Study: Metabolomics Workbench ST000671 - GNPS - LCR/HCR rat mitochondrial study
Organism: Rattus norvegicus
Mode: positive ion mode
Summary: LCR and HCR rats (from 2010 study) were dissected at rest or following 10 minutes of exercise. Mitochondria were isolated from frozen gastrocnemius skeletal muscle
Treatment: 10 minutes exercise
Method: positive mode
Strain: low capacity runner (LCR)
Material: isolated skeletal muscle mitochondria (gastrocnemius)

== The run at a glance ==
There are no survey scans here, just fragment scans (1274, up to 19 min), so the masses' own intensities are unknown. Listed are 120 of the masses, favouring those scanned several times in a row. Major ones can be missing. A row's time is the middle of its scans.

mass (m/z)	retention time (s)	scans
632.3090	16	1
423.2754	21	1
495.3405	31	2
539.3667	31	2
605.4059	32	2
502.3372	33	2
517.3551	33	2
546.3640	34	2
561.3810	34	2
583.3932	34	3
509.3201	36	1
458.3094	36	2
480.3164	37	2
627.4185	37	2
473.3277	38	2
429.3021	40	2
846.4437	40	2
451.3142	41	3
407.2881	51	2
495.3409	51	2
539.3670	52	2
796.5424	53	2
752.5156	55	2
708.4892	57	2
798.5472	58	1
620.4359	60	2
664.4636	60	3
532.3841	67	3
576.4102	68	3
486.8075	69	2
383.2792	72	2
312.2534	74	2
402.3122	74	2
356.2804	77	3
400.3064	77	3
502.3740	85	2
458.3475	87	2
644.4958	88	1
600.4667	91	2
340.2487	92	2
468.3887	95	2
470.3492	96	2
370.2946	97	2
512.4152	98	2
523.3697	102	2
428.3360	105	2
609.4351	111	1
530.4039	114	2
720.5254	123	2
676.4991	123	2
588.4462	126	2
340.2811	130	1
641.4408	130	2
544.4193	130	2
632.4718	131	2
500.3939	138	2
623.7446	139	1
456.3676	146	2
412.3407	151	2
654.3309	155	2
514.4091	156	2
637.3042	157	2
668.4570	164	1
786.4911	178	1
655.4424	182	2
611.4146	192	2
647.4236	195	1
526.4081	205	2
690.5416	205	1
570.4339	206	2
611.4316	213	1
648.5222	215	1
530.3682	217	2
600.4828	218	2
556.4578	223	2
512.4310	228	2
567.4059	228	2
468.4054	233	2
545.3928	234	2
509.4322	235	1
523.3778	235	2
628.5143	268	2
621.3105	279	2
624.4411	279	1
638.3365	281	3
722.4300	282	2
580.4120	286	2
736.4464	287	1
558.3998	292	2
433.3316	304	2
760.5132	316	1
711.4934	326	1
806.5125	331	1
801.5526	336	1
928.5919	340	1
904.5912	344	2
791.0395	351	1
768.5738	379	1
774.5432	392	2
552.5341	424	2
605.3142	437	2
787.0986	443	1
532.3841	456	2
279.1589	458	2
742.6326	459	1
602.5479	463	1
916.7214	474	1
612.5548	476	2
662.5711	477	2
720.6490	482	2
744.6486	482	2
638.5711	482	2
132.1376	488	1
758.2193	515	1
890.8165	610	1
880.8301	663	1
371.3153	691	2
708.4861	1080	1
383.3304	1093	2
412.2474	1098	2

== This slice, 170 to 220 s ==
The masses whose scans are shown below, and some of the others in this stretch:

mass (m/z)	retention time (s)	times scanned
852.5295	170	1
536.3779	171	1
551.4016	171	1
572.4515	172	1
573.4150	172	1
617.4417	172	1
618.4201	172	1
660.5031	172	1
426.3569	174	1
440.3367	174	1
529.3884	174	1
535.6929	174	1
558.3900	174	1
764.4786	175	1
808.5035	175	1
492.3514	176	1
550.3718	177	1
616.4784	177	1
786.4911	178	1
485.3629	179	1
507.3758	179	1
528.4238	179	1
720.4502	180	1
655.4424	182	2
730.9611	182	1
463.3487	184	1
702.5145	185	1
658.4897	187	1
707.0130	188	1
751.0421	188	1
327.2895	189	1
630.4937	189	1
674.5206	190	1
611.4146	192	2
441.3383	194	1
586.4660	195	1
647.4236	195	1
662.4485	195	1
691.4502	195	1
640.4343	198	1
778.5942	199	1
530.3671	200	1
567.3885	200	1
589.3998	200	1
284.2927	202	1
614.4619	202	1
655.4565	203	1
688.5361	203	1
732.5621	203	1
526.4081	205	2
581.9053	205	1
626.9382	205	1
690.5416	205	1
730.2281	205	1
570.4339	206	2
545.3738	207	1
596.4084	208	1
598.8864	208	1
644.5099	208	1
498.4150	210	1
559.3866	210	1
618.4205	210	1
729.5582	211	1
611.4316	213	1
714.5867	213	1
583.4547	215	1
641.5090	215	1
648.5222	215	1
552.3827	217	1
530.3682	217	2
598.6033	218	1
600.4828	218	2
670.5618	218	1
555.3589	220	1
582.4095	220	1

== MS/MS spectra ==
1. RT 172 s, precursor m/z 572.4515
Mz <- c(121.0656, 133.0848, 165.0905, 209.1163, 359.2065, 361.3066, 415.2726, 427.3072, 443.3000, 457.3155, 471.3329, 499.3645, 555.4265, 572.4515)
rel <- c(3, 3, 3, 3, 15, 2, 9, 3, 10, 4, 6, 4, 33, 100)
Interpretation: Likely formula C32H58O7 ([M+NH4]+, ion C32H62NO7+). Confidence 0.97. Class: Benzene and substituted derivatives.
Peak assignments:
  m/z 121.0656 C8H9O+
  m/z 165.0905 C10H13O2+
  m/z 209.1163 C12H17O3+
  m/z 359.2065 C18H31O7+
  m/z 427.3072 C24H43O6+
  m/z 443.3000 C24H43O7+
  m/z 457.3155 C25H45O7+
  m/z 471.3329 C26H47O7+
  m/z 499.3645 C28H51O7+ loss of C4H11N
  m/z 555.4265 C32H59O7+ loss of NH3
  m/z 572.4515 precursor
Candidates for C32H58O7 [M+NH4]+, with the chance of each:
  CCCCCCOCCOCCOCCOCCOCCOCCOc1ccc(C(C)(C)CC(C)(C)C)cc1 (in silico) 18%
  none of these 82%

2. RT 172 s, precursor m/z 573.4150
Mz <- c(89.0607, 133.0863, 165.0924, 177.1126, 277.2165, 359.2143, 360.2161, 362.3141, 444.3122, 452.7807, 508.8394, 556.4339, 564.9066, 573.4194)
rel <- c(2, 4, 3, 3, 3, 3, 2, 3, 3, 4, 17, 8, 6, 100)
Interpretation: Low-mass fragments fit 133.0863 C6H13O3+.

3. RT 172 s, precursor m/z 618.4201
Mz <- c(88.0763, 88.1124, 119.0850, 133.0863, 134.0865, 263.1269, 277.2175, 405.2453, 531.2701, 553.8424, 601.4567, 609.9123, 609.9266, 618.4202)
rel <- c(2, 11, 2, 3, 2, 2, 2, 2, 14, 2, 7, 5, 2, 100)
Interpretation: Low-mass fragments fit 133.0863 C6H13O3+, 119.0850 C9H11+, 88.1124 C5H14N+, 88.0763 C4H10NO+.

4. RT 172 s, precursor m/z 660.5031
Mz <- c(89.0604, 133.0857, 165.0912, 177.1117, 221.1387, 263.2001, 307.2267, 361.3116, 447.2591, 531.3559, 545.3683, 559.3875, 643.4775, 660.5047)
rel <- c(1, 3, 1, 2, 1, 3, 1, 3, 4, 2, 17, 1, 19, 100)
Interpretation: Likely formula C36H66O9 ([M+NH4]+, ion C36H70NO9+). Confidence 0.82.
Peak assignments:
  m/z 165.0912 C10H13O2+
  m/z 263.2001 C17H27O2+
  m/z 307.2267 C19H31O3+
  m/z 361.3116 C24H41O2+
  m/z 447.2591 C22H39O9+
  m/z 531.3559 C28H51O9+
  m/z 545.3683 C29H53O9+
  m/z 559.3875 C30H55O9+
  m/z 643.4775 C36H67O9+ loss of NH3
  m/z 660.5047 precursor

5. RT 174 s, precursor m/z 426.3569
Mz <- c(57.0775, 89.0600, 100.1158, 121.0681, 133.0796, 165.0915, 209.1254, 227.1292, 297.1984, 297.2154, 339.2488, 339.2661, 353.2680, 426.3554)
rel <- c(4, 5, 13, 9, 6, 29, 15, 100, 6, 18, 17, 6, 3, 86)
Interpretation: Tentative formulas, best first: C25H48NO4+, score 0.53. The first would be C25H47NO4 as [M+H]+. Under C25H48NO4+: assigned product ions: 227.1292 C12H19O4+, 165.0915 C10H13O2+.

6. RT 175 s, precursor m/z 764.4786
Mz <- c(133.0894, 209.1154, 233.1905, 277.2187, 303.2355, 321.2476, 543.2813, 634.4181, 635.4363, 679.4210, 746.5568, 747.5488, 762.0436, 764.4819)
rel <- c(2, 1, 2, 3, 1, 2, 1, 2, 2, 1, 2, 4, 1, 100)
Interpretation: Neutral losses: C5H7NO3 to 635.4363.

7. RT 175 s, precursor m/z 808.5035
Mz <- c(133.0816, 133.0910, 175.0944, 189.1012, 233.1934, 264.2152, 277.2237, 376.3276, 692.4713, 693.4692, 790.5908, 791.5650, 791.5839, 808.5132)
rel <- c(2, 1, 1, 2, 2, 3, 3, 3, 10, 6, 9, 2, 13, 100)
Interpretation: Not annotated.

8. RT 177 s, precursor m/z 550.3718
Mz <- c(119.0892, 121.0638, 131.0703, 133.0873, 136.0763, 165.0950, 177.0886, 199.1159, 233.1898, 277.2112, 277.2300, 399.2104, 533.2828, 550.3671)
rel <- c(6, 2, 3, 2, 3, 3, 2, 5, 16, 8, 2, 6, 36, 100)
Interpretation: Low-mass fragments fit 136.0763 C8H10NO+.

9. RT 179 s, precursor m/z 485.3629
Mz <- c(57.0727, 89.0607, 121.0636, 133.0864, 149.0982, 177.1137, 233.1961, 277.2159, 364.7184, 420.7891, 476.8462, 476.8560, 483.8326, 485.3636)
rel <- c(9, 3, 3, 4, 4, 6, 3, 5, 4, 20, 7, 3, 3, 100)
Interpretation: Low-mass fragments fit 133.0864 C6H13O3+, 89.0607 C4H9O2+.

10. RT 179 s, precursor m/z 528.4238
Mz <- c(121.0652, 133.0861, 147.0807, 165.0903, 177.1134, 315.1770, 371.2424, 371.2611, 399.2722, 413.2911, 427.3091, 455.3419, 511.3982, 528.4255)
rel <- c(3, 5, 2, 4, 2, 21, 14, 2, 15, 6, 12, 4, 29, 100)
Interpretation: Likely formula C30H54O6 ([M+NH4]+, ion C30H58NO6+). This scan alone may not settle the call. Confidence 0.78.
Peak assignments:
  m/z 121.0652 C8H9O+
  m/z 147.0807 C10H11O+
  m/z 165.0903 C10H13O2+
  m/z 371.2424 C20H35O6+
  m/z 399.2722 C22H39O6+
  m/z 413.2911 C23H41O6+
  m/z 511.3982 C30H55O6+ loss of NH3
  m/z 528.4255 precursor

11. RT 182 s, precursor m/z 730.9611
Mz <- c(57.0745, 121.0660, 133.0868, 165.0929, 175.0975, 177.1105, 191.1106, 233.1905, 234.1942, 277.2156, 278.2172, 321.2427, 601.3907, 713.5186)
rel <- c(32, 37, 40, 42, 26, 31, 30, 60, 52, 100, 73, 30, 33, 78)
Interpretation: Low-mass fragments fit 133.0868 C6H13O3+.

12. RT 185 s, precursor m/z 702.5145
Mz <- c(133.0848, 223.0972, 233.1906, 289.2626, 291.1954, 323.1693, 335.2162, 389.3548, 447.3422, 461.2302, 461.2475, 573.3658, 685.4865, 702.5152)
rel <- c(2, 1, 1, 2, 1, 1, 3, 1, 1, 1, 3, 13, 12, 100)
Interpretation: Formula C37H69N5O6 ([M+Na]+), rings plus double bonds: 6. No structure assigned.
Peak assignments:
  m/z 233.1906 C16H25O+
  m/z 291.1954 C18H27O3+
  m/z 323.1693 C13H24N4NaO4+
  m/z 389.3548 C25H45N2O+
  m/z 447.3422 C23H47N2O6+
  m/z 461.2475 C22H36N3NaO6+•
  m/z 573.3658 C29H50N4NaO6+
  m/z 685.4865 C37H66N4NaO6+ loss of NH3
  m/z 702.5152 precursor

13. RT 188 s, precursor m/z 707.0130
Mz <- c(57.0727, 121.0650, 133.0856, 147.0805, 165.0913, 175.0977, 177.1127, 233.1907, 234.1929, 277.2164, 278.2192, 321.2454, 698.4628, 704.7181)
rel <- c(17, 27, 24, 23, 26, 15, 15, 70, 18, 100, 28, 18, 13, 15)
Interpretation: Low-mass fragments fit 121.0650 C8H9O+.

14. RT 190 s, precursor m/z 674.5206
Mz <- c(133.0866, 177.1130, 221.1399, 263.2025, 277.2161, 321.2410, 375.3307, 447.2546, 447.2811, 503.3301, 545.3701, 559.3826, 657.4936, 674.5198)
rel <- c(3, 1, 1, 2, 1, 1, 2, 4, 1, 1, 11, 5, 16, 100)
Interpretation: Likely formula C37H68O9 ([M+NH4]+, ion C37H72NO9+). Confidence 0.81. Class: Benzene and substituted derivatives.
Peak assignments:
  m/z 277.2161 C18H29O2+
  m/z 321.2410 C20H33O3+
  m/z 545.3701 C29H53O9+
  m/z 559.3826 C30H55O9+
  m/z 657.4936 C37H69O9+ loss of NH3
  m/z 674.5198 precursor

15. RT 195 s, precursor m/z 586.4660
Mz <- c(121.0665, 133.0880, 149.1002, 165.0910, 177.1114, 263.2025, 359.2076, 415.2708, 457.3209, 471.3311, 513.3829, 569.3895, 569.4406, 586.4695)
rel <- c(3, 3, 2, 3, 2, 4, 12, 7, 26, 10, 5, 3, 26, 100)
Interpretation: Likely formula C33H60O7 ([M+NH4]+, ion C33H64NO7+). Confidence 0.98. Class: Benzene and substituted derivatives.
Peak assignments:
  m/z 165.0910 C10H13O2+
  m/z 359.2076 C18H31O7+
  m/z 415.2708 C22H39O7+
  m/z 471.3311 C26H47O7+
  m/z 569.4406 C33H61O7+ loss of NH3
  m/z 586.4695 precursor

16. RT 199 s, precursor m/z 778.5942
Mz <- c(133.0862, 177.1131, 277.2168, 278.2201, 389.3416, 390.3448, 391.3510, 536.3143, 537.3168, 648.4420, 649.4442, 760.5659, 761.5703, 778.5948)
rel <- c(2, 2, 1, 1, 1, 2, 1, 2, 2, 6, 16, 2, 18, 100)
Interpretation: Neutral losses: NH3 to 761.5703. Low-mass fragments fit 133.0862 C6H13O3+.

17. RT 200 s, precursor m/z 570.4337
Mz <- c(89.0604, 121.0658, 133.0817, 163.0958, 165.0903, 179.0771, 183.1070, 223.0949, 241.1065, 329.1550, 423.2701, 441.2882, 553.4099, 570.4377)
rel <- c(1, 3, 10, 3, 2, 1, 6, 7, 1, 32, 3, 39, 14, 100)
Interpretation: Neutral losses: NH3 to 553.4099. Low-mass fragments fit 121.0658 C8H9O+.

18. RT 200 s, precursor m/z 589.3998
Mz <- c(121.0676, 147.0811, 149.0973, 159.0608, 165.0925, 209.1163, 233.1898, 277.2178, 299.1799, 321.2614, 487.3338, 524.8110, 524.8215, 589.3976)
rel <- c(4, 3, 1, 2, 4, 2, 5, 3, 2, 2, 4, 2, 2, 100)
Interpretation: Unknown.

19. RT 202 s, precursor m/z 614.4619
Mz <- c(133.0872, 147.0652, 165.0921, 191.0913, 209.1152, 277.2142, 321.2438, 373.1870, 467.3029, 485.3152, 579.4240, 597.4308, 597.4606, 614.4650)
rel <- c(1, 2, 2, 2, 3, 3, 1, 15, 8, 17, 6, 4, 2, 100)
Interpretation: Neutral losses: H2O + NH3 to 579.4240. Low-mass fragments fit 165.0921 C10H13O2+.

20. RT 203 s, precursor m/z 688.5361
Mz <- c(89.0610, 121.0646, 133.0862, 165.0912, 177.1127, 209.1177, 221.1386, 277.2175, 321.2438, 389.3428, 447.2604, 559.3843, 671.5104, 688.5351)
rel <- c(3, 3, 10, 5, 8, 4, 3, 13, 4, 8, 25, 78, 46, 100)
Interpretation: Ion formula C38H74NO9+; adduct and structure open. Confidence 0.96. Class: Benzene and substituted derivatives.
Peak assignments:
  m/z 165.0912 C10H13O2+
  m/z 209.1177 C12H17O3+
  m/z 277.2175 C18H29O2+
  m/z 321.2438 C20H33O3+
  m/z 447.2604 C22H39O9+
  m/z 559.3843 C30H55O9+
  m/z 671.5104 C38H71O9+ loss of NH3
  m/z 688.5351 precursor

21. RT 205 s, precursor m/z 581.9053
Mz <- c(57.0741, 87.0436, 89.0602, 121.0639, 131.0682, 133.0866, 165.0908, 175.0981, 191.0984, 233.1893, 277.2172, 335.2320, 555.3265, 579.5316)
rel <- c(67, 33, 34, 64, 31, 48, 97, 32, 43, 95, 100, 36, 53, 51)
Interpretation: Low-mass fragments fit 133.0866 C6H13O3+, 89.0602 C4H9O2+, 87.0436 C4H7O2+.

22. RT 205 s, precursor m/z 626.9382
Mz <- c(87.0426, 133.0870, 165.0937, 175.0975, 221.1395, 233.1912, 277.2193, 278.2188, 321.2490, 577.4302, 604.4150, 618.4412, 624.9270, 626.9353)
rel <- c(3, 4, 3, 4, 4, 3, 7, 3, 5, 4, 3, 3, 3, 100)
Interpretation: Low-mass fragments fit 133.0870 C6H13O3+.

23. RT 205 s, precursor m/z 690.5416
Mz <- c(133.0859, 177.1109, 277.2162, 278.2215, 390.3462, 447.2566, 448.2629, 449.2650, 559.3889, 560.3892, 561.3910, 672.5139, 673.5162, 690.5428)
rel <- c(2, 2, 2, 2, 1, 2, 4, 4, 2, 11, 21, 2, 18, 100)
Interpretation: Tentative composition C38H74NO9+. Confidence 0.85. Class: Benzene and substituted derivatives. What was isolated is the M+2 isotope of that ion.

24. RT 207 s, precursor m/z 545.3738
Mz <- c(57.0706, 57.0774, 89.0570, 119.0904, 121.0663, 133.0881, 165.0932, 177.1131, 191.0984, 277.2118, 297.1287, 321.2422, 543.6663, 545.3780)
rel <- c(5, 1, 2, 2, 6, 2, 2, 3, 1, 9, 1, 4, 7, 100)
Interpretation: Low-mass fragments fit 57.0706 C4H9+.

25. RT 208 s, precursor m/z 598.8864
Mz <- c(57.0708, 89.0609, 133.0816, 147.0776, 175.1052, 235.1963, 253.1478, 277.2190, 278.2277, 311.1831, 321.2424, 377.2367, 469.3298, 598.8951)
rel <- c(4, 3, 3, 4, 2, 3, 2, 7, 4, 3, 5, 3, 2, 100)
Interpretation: Low-mass fragments fit 57.0708 C4H9+.

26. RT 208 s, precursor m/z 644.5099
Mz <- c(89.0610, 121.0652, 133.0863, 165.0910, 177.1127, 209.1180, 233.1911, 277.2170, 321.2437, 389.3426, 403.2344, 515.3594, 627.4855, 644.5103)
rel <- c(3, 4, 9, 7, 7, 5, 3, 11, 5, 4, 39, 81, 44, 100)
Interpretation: Likely formula C36H66O8 ([M+NH4]+, ion C36H70NO8+). Confidence 0.92. Class: Benzene and substituted derivatives.
Peak assignments:
  m/z 121.0652 C8H9O+
  m/z 165.0910 C10H13O2+
  m/z 209.1180 C12H17O3+
  m/z 277.2170 C18H29O2+
  m/z 321.2437 C20H33O3+
  m/z 403.2344 C20H35O8+
  m/z 515.3594 C28H51O8+
  m/z 627.4855 C36H67O8+ loss of NH3
  m/z 644.5103 precursor
Candidates for C36H66O8 [M+NH4]+, with the chance of each:
  CC(C)(C)CC(C)(C)c1ccc(OCCOCCOCCOCCOCCOCCOCCO)c(C(C)(C)CC(C)(C)C)c1 (in silico) 17%
  CCCCCCCCOCCOCCOCCOCCOCCOCCOCCOc1ccc(C(C)(C)CC(C)(C)C)cc1 (in silico) 5%
  none of these 78%

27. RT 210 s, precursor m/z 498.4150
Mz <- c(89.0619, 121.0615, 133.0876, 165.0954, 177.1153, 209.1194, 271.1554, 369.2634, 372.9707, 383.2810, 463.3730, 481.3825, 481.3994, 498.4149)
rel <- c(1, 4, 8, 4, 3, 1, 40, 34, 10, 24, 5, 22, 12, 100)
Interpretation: Tentative formulas, best first: C29H56NO5+, score 0.57. Under C29H56NO5+: fragments: 383.2810 C22H39O5+, 369.2634 C21H37O5+, 271.1554 C14H23O5+.

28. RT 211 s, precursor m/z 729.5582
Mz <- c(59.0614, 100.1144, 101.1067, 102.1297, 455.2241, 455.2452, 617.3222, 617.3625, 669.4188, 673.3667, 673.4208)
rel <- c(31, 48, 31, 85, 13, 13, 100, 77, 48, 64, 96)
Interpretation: Low-mass fragments fit 101.1067 C5H13N2+, 59.0614 C2H7N2+.

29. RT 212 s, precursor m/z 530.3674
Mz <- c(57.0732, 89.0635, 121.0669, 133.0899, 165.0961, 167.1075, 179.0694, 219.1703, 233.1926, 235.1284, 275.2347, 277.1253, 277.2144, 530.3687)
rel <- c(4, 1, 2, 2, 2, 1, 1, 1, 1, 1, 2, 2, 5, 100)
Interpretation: Tentative composition C28H52NO8+. This scan alone may not settle the call.

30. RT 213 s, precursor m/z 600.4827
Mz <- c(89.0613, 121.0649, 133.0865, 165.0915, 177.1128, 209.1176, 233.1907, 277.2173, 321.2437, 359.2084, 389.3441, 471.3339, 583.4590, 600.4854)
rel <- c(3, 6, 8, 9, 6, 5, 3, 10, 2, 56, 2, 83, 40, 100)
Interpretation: Likely formula C34H62O7 ([M+NH4]+, ion C34H66NO7+). Confidence 0.99. Class: Benzene and substituted derivatives.
Peak assignments:
  m/z 121.0649 C8H9O+
  m/z 165.0915 C10H13O2+
  m/z 209.1176 C12H17O3+
  m/z 277.2173 C18H29O2+
  m/z 359.2084 C18H31O7+
  m/z 471.3339 C26H47O7+
  m/z 583.4590 C34H63O7+ loss of NH3
  m/z 600.4854 precursor
Candidates for C34H62O7 [M+NH4]+, with the chance of each:
  CCCCCCCCOCCOCCOCCOCCOCCOCCOc1ccc(C(C)(C)CC(C)(C)C)cc1 (in silico) 10%
  CC(C)(C)CC(C)(C)c1ccc(OCCOCCOCCOCCOCCOCCO)c(C(C)(C)CC(C)(C)C)c1 (in silico) 9%
  none of these 81%

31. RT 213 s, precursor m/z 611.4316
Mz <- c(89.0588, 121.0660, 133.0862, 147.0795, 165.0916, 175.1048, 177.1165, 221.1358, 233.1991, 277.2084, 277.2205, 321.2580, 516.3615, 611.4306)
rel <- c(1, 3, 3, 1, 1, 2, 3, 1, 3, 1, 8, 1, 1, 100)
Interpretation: Low-mass fragments fit 133.0862 C6H13O3+.

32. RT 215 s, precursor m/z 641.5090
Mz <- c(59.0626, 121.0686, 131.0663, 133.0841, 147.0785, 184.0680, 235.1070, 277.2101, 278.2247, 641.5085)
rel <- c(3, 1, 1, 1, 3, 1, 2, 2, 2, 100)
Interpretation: Ion formula C36H69N2O7+; adduct and structure open. Another ion of the same compound would help confirm this.

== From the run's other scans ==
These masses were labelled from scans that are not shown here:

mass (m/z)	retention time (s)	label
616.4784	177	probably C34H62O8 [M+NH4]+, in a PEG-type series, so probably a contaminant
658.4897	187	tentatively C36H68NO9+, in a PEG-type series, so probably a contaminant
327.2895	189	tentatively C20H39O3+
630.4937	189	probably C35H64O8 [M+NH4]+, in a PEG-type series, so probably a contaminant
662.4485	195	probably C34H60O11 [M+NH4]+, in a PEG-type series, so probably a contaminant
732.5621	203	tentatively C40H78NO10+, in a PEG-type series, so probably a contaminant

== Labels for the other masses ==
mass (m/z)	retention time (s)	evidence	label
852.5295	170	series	probably a PEG-type polymer or detergent, in a series with steps of C2H4O
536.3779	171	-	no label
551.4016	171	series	probably a PEG-type polymer or detergent, in a series with steps of C2H4O
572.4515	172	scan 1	probably C32H58O7 [M+NH4]+, in a PEG-type series, so probably a contaminant
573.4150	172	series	probably a PEG-type polymer or detergent, in a series with steps of C2H4O
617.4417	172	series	probably a PEG-type polymer or detergent, in a series with steps of C2H4O
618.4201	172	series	probably a PEG-type polymer or detergent, in a series with steps of C2H4O
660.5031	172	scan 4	probably C36H66O9 [M+NH4]+, in a PEG-type series, so probably a contaminant
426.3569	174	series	probably a PEG-type polymer or detergent, in a series with steps of C2H4O
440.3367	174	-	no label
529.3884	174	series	probably a PEG-type polymer or detergent, in a series with steps of C2H4O
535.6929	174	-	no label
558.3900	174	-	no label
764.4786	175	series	probably a PEG-type polymer or detergent, in a series with steps of C2H4O
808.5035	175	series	probably a PEG-type polymer or detergent, in a series with steps of C2H4O
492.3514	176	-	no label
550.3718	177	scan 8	no label
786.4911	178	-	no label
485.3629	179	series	probably a PEG-type polymer or detergent, in a series with steps of C2H4O
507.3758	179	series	probably a PEG-type polymer or detergent, in a series with steps of C2H4O
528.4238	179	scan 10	probably C30H54O6 [M+NH4]+, in a PEG-type series, so probably a contaminant
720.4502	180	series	probably a PEG-type polymer or detergent, in a series with steps of C2H4O
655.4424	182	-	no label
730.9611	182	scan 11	no label
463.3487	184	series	probably a PEG-type polymer or detergent, in a series with steps of C2H4O
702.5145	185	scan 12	probably C37H69N5O6 [M+Na]+
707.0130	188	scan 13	no label
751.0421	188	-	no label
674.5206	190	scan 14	probably C37H68O9 [M+NH4]+, in a PEG-type series, so probably a contaminant
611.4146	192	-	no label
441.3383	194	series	probably a PEG-type polymer or detergent, in a series with steps of C2H4O
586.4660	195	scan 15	probably C33H60O7 [M+NH4]+, in a PEG-type series, so probably a contaminant
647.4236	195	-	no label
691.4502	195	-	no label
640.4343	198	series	probably a PEG-type polymer or detergent, in a series with steps of C2H4O
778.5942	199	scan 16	no label
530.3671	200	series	probably a PEG-type polymer or detergent, in a series with steps of C2H4O
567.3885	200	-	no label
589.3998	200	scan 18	no label
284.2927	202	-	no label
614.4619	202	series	probably a PEG-type polymer or detergent, in a series with steps of C2H4O
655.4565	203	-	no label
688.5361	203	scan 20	C38H74NO9+, in a PEG-type series, so probably a contaminant
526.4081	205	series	probably a PEG-type polymer or detergent, in a series with steps of C2H4O
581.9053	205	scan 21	no label
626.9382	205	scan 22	no label
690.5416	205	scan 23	perhaps an isotope peak of C38H74NO9+
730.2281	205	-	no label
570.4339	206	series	probably a PEG-type polymer or detergent, in a series with steps of C2H4O
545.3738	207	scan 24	no label
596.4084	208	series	probably a PEG-type polymer or detergent, in a series with steps of C2H4O
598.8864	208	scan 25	no label
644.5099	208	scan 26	probably C36H66O8 [M+NH4]+, in a PEG-type series, so probably a contaminant
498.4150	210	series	probably a PEG-type polymer or detergent, in a series with steps of C2H4O
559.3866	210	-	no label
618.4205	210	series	probably a PEG-type polymer or detergent, in a series with steps of C2H4O
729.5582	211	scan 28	no label
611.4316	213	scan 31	no label
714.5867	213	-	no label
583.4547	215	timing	probably [M+H]+ of the molecule that gives 600.4828 (C34H62O7), in a PEG-type series, so probably a contaminant
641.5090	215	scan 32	probably C36H69N2O7+
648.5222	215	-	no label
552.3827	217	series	probably a PEG-type polymer or detergent, in a series with steps of C2H4O
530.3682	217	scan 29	tentatively C28H52NO8+, in a PEG-type series, so probably a contaminant
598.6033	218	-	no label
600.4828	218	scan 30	probably C34H62O7 [M+NH4]+, in a PEG-type series, so probably a contaminant
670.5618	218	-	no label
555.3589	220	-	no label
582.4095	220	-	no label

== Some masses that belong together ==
- At 218 s, 2 masses probably come from one molecule, C34H62O7, in a PEG-type series, so probably a contaminant: 600.4828 [M+NH4]+ and 583.4547 [M+H]+.